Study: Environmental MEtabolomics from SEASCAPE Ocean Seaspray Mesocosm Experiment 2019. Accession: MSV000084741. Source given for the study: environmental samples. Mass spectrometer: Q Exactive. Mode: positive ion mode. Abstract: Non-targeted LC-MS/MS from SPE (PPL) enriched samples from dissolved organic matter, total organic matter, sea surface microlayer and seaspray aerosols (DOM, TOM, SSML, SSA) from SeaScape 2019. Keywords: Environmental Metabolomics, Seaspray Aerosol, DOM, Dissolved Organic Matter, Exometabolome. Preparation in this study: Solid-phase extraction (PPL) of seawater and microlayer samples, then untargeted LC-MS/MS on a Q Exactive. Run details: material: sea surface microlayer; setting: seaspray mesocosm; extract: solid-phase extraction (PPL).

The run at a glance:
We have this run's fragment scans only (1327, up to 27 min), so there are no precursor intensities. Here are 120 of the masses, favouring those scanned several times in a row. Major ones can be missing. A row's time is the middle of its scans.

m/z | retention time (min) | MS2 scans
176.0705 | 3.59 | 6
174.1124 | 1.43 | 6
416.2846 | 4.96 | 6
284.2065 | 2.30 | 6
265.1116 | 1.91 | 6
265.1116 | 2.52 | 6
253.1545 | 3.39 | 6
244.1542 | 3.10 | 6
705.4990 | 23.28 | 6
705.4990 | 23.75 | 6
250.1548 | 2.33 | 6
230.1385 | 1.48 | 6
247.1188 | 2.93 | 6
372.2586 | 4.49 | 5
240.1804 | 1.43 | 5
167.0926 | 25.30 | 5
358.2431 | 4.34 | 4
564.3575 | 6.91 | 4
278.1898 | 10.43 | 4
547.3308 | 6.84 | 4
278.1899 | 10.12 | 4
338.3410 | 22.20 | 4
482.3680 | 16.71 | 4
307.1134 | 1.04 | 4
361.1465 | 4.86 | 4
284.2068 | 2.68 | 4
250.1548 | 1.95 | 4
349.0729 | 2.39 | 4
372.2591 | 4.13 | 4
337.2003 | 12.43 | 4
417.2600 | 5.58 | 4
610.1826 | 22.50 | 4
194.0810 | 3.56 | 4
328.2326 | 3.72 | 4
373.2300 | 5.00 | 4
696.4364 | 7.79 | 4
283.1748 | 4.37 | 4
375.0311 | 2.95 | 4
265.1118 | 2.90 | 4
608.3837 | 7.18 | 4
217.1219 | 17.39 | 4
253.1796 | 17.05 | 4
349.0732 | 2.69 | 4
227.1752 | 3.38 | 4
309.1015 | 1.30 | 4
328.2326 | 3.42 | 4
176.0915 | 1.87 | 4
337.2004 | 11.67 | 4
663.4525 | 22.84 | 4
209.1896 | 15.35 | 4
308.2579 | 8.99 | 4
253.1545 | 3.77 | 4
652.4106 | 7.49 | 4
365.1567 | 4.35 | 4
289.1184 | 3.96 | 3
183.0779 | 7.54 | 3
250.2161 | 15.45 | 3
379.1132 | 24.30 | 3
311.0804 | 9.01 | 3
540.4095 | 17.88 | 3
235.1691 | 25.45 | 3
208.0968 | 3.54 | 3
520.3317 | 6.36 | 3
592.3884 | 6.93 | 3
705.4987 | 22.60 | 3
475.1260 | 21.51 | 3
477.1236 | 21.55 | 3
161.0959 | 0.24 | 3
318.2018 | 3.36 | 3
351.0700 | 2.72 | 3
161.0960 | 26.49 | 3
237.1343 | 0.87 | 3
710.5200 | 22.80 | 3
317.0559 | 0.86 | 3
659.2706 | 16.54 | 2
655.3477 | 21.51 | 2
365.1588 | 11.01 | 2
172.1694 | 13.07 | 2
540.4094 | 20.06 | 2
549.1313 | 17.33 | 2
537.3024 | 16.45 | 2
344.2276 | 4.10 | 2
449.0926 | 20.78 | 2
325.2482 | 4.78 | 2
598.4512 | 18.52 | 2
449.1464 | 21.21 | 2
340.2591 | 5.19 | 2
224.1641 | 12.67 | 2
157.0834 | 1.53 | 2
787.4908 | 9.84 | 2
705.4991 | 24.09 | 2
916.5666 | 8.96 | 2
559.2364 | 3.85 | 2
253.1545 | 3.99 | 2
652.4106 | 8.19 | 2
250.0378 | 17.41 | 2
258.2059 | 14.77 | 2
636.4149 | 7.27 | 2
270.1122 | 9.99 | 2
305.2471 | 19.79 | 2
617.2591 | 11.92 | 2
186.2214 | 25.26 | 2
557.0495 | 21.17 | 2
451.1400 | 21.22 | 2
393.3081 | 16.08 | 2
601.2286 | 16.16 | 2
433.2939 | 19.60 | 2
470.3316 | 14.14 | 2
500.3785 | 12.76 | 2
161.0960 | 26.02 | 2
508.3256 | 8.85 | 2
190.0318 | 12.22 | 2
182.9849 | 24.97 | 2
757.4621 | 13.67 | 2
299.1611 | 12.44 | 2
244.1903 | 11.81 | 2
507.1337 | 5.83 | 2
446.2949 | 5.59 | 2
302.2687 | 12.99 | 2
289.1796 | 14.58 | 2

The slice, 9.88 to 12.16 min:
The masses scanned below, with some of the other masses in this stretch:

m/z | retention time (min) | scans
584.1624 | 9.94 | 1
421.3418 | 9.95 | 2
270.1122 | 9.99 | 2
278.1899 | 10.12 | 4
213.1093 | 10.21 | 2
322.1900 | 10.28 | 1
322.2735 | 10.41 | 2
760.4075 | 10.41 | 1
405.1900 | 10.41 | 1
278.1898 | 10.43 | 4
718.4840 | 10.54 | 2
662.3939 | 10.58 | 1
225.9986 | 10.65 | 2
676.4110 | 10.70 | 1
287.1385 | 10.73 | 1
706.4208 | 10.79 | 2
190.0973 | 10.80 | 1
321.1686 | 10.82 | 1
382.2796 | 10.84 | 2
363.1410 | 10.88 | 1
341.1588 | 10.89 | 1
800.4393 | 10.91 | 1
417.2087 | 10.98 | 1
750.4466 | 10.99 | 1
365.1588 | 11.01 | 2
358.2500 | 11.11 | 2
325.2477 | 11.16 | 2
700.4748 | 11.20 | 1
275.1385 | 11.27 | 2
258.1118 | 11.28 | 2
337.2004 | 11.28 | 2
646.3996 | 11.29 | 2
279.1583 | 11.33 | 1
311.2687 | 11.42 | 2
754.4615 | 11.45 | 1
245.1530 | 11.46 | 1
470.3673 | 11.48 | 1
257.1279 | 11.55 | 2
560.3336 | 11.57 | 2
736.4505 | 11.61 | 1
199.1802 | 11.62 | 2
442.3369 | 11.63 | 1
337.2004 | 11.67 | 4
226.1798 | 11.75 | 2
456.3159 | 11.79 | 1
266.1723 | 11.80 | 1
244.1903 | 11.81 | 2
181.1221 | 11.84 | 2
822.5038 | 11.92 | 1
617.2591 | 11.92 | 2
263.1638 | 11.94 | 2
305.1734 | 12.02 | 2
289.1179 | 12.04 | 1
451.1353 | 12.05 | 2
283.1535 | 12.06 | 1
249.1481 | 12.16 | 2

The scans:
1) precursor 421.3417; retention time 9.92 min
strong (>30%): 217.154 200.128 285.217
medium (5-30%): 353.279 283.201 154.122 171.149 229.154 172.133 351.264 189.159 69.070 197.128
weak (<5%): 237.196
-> Tentative composition C25H45N2O3+. (p = 0.81).
Assigned peaks: 69.070 C5H9+; 154.122 C9H16NO+; 171.149 C9H19N2O+; 172.133 C9H18NO2+; 189.159 C9H21N2O2+; 197.128 C10H17N2O2+; 200.128 C10H18NO3+; 217.154 C10H21N2O3+; 229.154 C11H21N2O3+; 237.196 C14H25N2O+; 283.201 C15H27N2O3+; 285.217 C15H29N2O3+; 351.264 C20H35N2O3+ loss of C5H10; 353.279 C20H37N2O3+ loss of C5H8

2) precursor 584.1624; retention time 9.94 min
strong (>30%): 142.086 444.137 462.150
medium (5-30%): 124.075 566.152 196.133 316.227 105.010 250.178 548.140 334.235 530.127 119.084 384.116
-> Mass differences fit H2O to 566.152, 2 H2O to 548.140. By mass alone: 142.086 C7H12NO2+, 124.075 C7H10NO+.

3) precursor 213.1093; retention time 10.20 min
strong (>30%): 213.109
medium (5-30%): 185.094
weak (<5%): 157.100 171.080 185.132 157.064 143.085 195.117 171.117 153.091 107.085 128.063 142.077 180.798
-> Ion formula C9H18NaO4+; adduct and structure open. This ion alone may not settle the call.

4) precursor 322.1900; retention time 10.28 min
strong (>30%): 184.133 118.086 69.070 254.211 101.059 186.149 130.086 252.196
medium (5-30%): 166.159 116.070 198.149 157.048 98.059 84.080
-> By mass alone: 166.159 C11H20N+, 130.086 C6H12NO2+, 118.086 C5H12NO2+, 116.070 C5H10NO2+, 101.059 C5H9O2+, 84.080 C5H10N+, 69.070 C5H9+.

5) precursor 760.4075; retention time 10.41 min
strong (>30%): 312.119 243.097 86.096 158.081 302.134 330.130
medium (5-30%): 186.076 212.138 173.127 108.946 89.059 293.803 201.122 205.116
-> Tentative composition C33H58N7O13+. (p = 0.77).
Assigned peaks: 86.096 C5H12N+; 89.059 C4H9O2+; 158.081 C7H12NO3+; 186.076 C8H12NO4+; 201.122 C9H17N2O3+; 302.134 C12H20N3O6+

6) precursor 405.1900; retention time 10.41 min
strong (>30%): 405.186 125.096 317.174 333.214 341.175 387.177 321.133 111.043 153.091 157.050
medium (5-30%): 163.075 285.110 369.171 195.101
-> Mass differences fit CH2O2 + H2O to 341.175. By mass alone: 125.096 C8H13O+, 111.043 C6H7O2+.

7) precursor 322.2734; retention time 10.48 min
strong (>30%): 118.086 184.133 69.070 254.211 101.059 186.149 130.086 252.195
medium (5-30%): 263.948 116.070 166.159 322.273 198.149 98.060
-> C20H36NO2+; most likely C20H35NO2 as [M+H]+. No structure assigned. (p = 0.87).
Assigned peaks: 69.070 C5H9+; 98.060 C5H8NO+; 101.059 C5H9O2+; 116.070 C5H10NO2+; 118.086 C5H12NO2+; 130.086 C6H12NO2+; 166.159 C11H20N+; 184.133 C10H18NO2+; 186.149 C10H20NO2+; 198.149 C11H20NO2+; 252.195 C15H26NO2+ loss of C5H10; 254.211 C15H28NO2+ loss of C5H8; 322.273 C20H36NO2+ (precursor)

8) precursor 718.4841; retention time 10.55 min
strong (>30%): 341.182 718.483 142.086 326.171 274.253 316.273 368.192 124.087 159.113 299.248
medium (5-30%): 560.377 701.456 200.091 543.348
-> Mass differences fit NH3 to 701.456. Candidate ion formulas, none certain: C36H68N3O11+, score 0.59; C37H72N3O6S2+, score 0.09. If C36H68N3O11+: fragment formulas: 701.456 C36H65N2O11+, 560.377 C29H54NO9+, 543.348 C24H51N2O11+, 326.171 C15H24N3O5+, 316.273 C20H34N3+, 299.248 C20H31N2+, 274.253 C19H32N+, 200.091 C9H14NO4+, 159.113 C7H15N2O2+, 142.086 C7H12NO2+, 124.087 C6H10N3+.

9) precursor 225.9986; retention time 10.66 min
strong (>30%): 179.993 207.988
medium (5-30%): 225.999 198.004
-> Likely 2-(1,3-benzothiazol-2-ylsulfanyl)acetic acid, O=C(O)CSc1nc2ccccc2s1 (C9H7NO2S2, [M+H]+). (p = 0.79).
Assigned peaks: 179.993 C8H6NS2+ loss of CH2O2; 198.004 C8H8NOS2+ loss of CO; 207.988 C9H6NOS2+ loss of H2O; 225.999 C9H8NO2S2+ (precursor)
Possible structures for C9H7NO2S2 [M+H]+ (probability): 2-(1,3-benzothiazol-2-ylsulfanyl)acetic acid, O=C(O)CSc1nc2ccccc2s1 79%; none of these 21%

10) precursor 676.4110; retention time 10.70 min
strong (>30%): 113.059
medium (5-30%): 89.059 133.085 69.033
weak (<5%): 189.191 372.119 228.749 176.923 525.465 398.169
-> [M+NH4]+ of C30H58O15; best candidate, uncertain: C=C(C)C(=O)OCCOCCOCCOCCOCCOCCOCCOCCOCCOCCOCCOCCOCCO. (p = 0.60).
Assigned peaks: 69.033 C4H5O+; 89.059 C4H9O2+; 113.059 C6H9O2+; 133.085 C6H13O3+
Possible structures for C30H58O15 [M+NH4]+ (probability): C=C(C)C(=O)OCCOCCOCCOCCOCCOCCOCCOCCOCCOCCOCCOCCOCCO 60%; none of these 40%

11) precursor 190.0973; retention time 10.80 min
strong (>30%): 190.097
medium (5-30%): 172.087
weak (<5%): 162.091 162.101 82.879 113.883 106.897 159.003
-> Ion formula C10H12N3O+; adduct and structure open. This scan alone may not settle the call.

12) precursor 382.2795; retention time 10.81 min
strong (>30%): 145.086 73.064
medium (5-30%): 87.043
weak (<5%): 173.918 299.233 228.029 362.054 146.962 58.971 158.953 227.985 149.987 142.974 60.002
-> C18H40NO7+; most likely C18H36O7 as [M+NH4]+. No structure assigned. (p = 0.80).
Assigned peaks: 73.064 C4H9O+; 87.043 C4H7O2+; 145.086 C7H13O3+

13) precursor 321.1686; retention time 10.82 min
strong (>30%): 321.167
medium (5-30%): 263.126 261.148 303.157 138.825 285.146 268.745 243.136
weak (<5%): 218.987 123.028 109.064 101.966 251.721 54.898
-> Tentative composition C18H25O5+.

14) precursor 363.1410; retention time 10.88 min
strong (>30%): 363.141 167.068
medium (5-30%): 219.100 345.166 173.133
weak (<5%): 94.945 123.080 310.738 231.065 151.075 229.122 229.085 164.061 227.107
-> Tentative composition C17H24NaO7+. (p = 0.54).
Assigned peaks: 123.080 C8H11O+; 151.075 C9H11O2+; 167.068 C7H12NaO3+; 173.133 C13H17+; 219.100 C11H16NaO3+; 229.085 C14H13O3+; 229.122 C15H17O2+; 363.141 C17H24NaO7+ (precursor)
Possible structures for C17H24O7 [M+Na]+ (probability): C=C(C)C(=O)OCC(=O)OC12CC3(O)CC(O)(CC(O)(C3)C1C)C2 18%; none of these 82%

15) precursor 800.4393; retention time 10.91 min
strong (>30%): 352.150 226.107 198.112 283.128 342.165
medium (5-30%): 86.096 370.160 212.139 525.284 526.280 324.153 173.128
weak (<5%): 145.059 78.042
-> By mass alone: 173.128 C8H17N2O2+, 86.096 C5H12N+.

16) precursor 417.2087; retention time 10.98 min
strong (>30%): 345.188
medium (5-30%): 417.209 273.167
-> C18H34NaO9+; most likely C18H34O9 as [M+Na]+. No structure assigned. (p = 0.88).
Assigned peaks: 273.167 C12H26NaO5+; 345.188 C15H30NaO7+ loss of C3H4O2; 417.209 C18H34NaO9+ (precursor)
Possible structures for C18H34O9 [M+Na]+ (probability): C=CCOCCOCCOCCOCCOCCOCCOCCC(=O)O 18%; none of these 82%

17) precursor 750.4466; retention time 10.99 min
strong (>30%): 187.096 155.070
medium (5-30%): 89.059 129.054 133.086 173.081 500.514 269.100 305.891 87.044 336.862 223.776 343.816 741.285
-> C33H68NO17+; most likely C33H64O17 as [M+NH4]+. No structure assigned. (p = 0.79).
Assigned peaks: 87.044 C4H7O2+; 89.059 C4H9O2+; 129.054 C6H9O3+; 133.086 C6H13O3+; 155.070 C8H11O3+; 173.081 C8H13O4+; 187.096 C9H15O4+; 269.100 C13H17O6+
Possible structures for C33H64O17 [M+NH4]+ (probability): COC(=O)CCCCC(=O)OCCOCCOCCOCCOCCOCCOCCOCCOCCOCCOCCOCCOCCO (in silico) 15%; COCCOCCOCCOCCOCCOCCOCCOCCOCCOCCOCCOCCOCCOC(=O)CCCCC(=O)O (in silico) 4%; none of these 81%

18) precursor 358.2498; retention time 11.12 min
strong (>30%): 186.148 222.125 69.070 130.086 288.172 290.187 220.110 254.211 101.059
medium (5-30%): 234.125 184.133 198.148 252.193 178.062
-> Likely calcium adduct ion: CaC17H38N2O3+. (p = 0.50)

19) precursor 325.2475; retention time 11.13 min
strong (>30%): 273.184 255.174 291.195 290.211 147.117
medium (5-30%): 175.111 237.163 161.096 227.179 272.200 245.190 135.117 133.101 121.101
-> Tentative composition C18H33N2O3+. The call may need more than this one scan. (p = 0.50).
Assigned peaks: 121.101 C9H13+; 133.101 C10H13+; 135.117 C10H15+; 147.117 C11H15+; 161.096 C11H13O+; 175.111 C12H15O+; 227.179 C17H23+; 245.190 C17H25O+; 272.200 C18H26NO+ loss of 2 H2O + NH3; 290.211 C18H28NO2+ loss of H2O + NH3

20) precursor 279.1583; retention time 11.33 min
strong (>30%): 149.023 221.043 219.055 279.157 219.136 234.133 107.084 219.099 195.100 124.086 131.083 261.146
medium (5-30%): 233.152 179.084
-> Tentative composition C16H23O4+.

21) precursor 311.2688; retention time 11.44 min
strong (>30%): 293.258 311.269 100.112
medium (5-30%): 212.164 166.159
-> [M+H]+ of C18H34N2O2; best candidate, uncertain: 1,8-diazacycloicosane-9,20-dione, O=C1CCCCCCCCCCC(=O)NCCCCCCN1. (p = 0.52).
Assigned peaks: 100.112 C6H14N+; 166.159 C11H20N+; 212.164 C12H22NO2+ loss of C6H13N; 293.258 C18H33N2O+ loss of H2O; 311.269 C18H35N2O2+ (precursor)
Possible structures for C18H34N2O2 [M+H]+ (probability): 1,8-diazacycloicosane-9,20-dione, O=C1CCCCCCCCCCC(=O)NCCCCCCN1 52%; none of these 48%

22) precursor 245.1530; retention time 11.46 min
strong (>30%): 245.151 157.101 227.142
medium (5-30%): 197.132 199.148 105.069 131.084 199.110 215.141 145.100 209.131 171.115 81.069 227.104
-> Mass differences fit H2O to 227.142, CH2O to 215.141, CH2O2 to 199.148, C2H6O to 199.110. Candidate ion formulas, none certain: C16H21O2+, score 0.92. If C16H21O2+: assigned product ions: 227.142 C16H19O+, 209.131 C16H17+, 199.148 C15H19+, 199.110 C14H15O+, 197.132 C15H17+, 157.101 C12H13+, 145.100 C11H13+, 131.084 C10H11+, 105.069 C8H9+, 81.069 C6H9+.

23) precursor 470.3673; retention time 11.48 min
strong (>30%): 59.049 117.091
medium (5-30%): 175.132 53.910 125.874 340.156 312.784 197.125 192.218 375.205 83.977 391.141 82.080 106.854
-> C23H52NO8+; most likely C23H48O8 as [M+NH4]+. No structure assigned. This scan alone may not settle the call. (p = 0.89).
Assigned peaks: 59.049 C3H7O+; 117.091 C6H13O2+; 175.132 C9H19O3+
Possible structures for C23H48O8 [M+NH4]+ (probability): CCOC(C)COC(C)COC(C)COC(C)COC(C)COC(C)COC(C)CO 19%; CCOCC(C)OCC(C)OCC(C)OCC(C)OCC(C)OCC(C)OCC(C)O 12%; none of these 69%

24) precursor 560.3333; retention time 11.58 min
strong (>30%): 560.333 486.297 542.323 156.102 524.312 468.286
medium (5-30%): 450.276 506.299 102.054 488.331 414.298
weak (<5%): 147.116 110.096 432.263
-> Mass differences fit H2O to 542.323, 2 H2O to 524.312. By mass alone: 156.102 C8H14NO2+, 147.116 C11H15+, 102.054 C4H8NO2+. Candidate ion formulas, none certain: C30H46N3O7+, score 0.23.

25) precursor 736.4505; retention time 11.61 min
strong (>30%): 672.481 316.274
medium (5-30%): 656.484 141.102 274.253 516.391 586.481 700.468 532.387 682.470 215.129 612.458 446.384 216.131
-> Mass differences fit HPO3 to 656.484. By mass alone: 141.102 C7H13N2O+.

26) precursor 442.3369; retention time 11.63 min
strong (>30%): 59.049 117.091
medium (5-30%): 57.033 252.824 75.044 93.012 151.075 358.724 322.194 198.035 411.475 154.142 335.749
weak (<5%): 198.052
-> [M+NH4]+ of C21H44O8; best candidate, uncertain: PPG (7), CC(O)COC(C)COC(C)COC(C)COC(C)COC(C)COC(C)CO. (p = 0.61). Class: Organooxygen compounds.
Assigned peaks: 57.033 C3H5O+; 59.049 C3H7O+; 75.044 C3H7O2+; 117.091 C6H13O2+; 151.075 C9H11O2+
Possible structures for C21H44O8 [M+NH4]+ (probability): PPG (7), CC(O)COC(C)COC(C)COC(C)COC(C)COC(C)COC(C)CO 61%; none of these 39%

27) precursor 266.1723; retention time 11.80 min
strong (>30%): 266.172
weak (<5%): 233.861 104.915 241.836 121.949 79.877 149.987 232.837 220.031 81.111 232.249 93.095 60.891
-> Ion formula C13H25NNaO3+; adduct and structure open. This ion alone may not settle the call.

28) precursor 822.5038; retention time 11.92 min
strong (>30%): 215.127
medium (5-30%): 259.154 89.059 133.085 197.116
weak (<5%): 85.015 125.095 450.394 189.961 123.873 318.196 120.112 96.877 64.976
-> C37H76NO18+; most likely C37H72O18 as [M+NH4]+. No structure assigned. (p = 0.89).
Assigned peaks: 89.059 C4H9O2+; 125.095 C8H13O+; 133.085 C6H13O3+; 189.961 C4NO8+; 197.116 C11H17O3+; 215.127 C11H19O4+; 259.154 C13H23O5+; 450.394 C28H52NO3+
Possible structures for C37H72O18 [M+NH4]+ (probability): O=C(O)CCCCCCCC(=O)OCCOCCOCCOCCOCCOCCOCCOCCOCCOCCOCCOCCOCCOCCO (in silico) 17%; none of these 83%

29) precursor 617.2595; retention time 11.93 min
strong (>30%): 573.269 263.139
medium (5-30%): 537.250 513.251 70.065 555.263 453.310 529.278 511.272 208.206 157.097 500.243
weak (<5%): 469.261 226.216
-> C33H37N4O8+; most likely C33H36N4O8 as [M+H]+. No structure assigned. (p = 0.82).
Assigned peaks: 70.065 C4H8N+; 157.097 C7H13N2O2+; 208.206 C14H26N+; 263.139 C14H19N2O3+; 500.243 C31H34NO5+; 513.251 C32H35NO5+•; 529.278 C31H37N4O4+ loss of C2O4; 537.250 C32H33N4O4+ loss of CH4O4; 573.269 C32H37N4O6+ loss of CO2

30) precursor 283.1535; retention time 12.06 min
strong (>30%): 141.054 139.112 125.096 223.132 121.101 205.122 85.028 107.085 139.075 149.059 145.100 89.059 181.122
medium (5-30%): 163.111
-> C15H23O5+; most likely C15H22O5 as [M+H]+. No structure assigned. (p = 0.84).
Assigned peaks: 85.028 C4H5O2+; 89.059 C4H9O2+; 107.085 C8H11+; 121.101 C9H13+; 125.096 C8H13O+; 139.075 C8H11O2+; 139.112 C9H15O+; 141.054 C7H9O3+; 145.100 C11H13+; 149.059 C9H9O2+; 163.111 C11H15O+; 181.122 C11H17O2+; 205.122 C13H17O2+ loss of C2H6O3; 223.132 C13H19O3+ loss of C2H4O2

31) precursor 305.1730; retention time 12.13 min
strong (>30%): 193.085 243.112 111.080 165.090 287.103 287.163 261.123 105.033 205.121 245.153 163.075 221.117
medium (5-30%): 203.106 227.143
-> Mass differences fit C2H4O2 to 245.153. By mass alone: 111.080 C7H11O+. Candidate ion formulas, none certain: C13H26ClN4O2+, score 0.09.

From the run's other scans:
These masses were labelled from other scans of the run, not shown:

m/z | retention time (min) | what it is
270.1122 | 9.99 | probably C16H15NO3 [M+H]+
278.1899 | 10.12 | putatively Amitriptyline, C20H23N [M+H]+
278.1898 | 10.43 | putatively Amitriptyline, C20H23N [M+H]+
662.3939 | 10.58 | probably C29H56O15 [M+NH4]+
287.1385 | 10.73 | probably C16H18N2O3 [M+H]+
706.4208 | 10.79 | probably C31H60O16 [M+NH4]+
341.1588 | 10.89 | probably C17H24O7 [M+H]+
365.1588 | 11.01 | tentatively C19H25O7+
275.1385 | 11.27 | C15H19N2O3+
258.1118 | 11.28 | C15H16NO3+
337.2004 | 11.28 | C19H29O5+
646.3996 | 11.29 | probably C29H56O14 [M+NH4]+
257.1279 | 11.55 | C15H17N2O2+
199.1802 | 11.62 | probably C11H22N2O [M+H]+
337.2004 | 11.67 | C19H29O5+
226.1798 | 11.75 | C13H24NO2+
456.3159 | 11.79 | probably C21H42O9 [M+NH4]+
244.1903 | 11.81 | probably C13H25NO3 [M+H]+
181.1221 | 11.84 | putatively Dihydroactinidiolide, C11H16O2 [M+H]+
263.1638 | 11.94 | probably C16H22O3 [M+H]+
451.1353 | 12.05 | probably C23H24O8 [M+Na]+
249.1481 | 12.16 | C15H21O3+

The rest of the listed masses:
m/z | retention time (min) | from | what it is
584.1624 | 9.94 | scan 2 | no label
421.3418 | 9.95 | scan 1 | tentatively C25H45N2O3+
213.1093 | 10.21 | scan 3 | probably C9H18NaO4+
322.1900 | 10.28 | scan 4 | no label
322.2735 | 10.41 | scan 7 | probably C20H35NO2 [M+H]+
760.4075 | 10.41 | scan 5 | tentatively C33H58N7O13+
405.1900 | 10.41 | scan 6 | no label
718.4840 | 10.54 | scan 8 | no label
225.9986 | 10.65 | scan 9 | likely 2-(1,3-benzothiazol-2-ylsulfanyl)acetic acid, C9H7NO2S2 [M+H]+, usually a lab contaminant
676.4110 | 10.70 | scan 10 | tentatively C=C(C)C(=O)OCCOCCOCCOCCOCCOCCOCCOCCOCCOCCOCCOCCOCCO, C30H58O15 [M+NH4]+, usually a lab contaminant
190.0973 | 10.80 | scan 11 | probably C10H12N3O+
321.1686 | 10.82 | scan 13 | tentatively C18H25O5+
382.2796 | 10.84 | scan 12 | probably C18H36O7 [M+NH4]+
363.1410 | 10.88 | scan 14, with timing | probably [M+Na]+ of the molecule that gives 341.1588 (C17H24O7)
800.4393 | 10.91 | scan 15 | no label
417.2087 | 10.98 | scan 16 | probably C18H34O9 [M+Na]+
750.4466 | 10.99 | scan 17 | probably C33H64O17 [M+NH4]+
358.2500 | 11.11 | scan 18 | probably a calcium adduct ion
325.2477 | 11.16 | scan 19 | tentatively C18H33N2O3+
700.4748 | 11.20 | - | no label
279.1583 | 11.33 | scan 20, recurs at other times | tentatively C16H23O4+ (perhaps background, or a peak's tail)
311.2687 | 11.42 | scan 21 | tentatively 1,8-diazacycloicosane-9,20-dione, C18H34N2O2 [M+H]+, usually a lab contaminant
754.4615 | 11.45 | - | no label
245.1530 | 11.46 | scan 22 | no label
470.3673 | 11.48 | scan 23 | probably C23H48O8 [M+NH4]+
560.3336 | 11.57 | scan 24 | no label
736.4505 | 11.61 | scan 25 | no label
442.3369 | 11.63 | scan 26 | tentatively PPG (7), C21H44O8 [M+NH4]+, usually a lab contaminant
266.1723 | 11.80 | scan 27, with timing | probably [M+Na]+ of the molecule that gives 244.1903 (C13H25NO3)
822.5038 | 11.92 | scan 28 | probably C37H72O18 [M+NH4]+
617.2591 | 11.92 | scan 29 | probably C33H36N4O8 [M+H]+
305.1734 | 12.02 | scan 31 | no label
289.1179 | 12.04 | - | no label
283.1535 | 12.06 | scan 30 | probably C15H22O5 [M+H]+

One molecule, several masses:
- At 10.89 min, 2 masses probably come from one molecule, C17H24O7: 341.1588 [M+H]+ and 363.1410 [M+Na]+.
- At 11.81 min, 2 masses probably come from one molecule, C13H25NO3: 244.1903 [M+H]+ and 266.1723 [M+Na]+.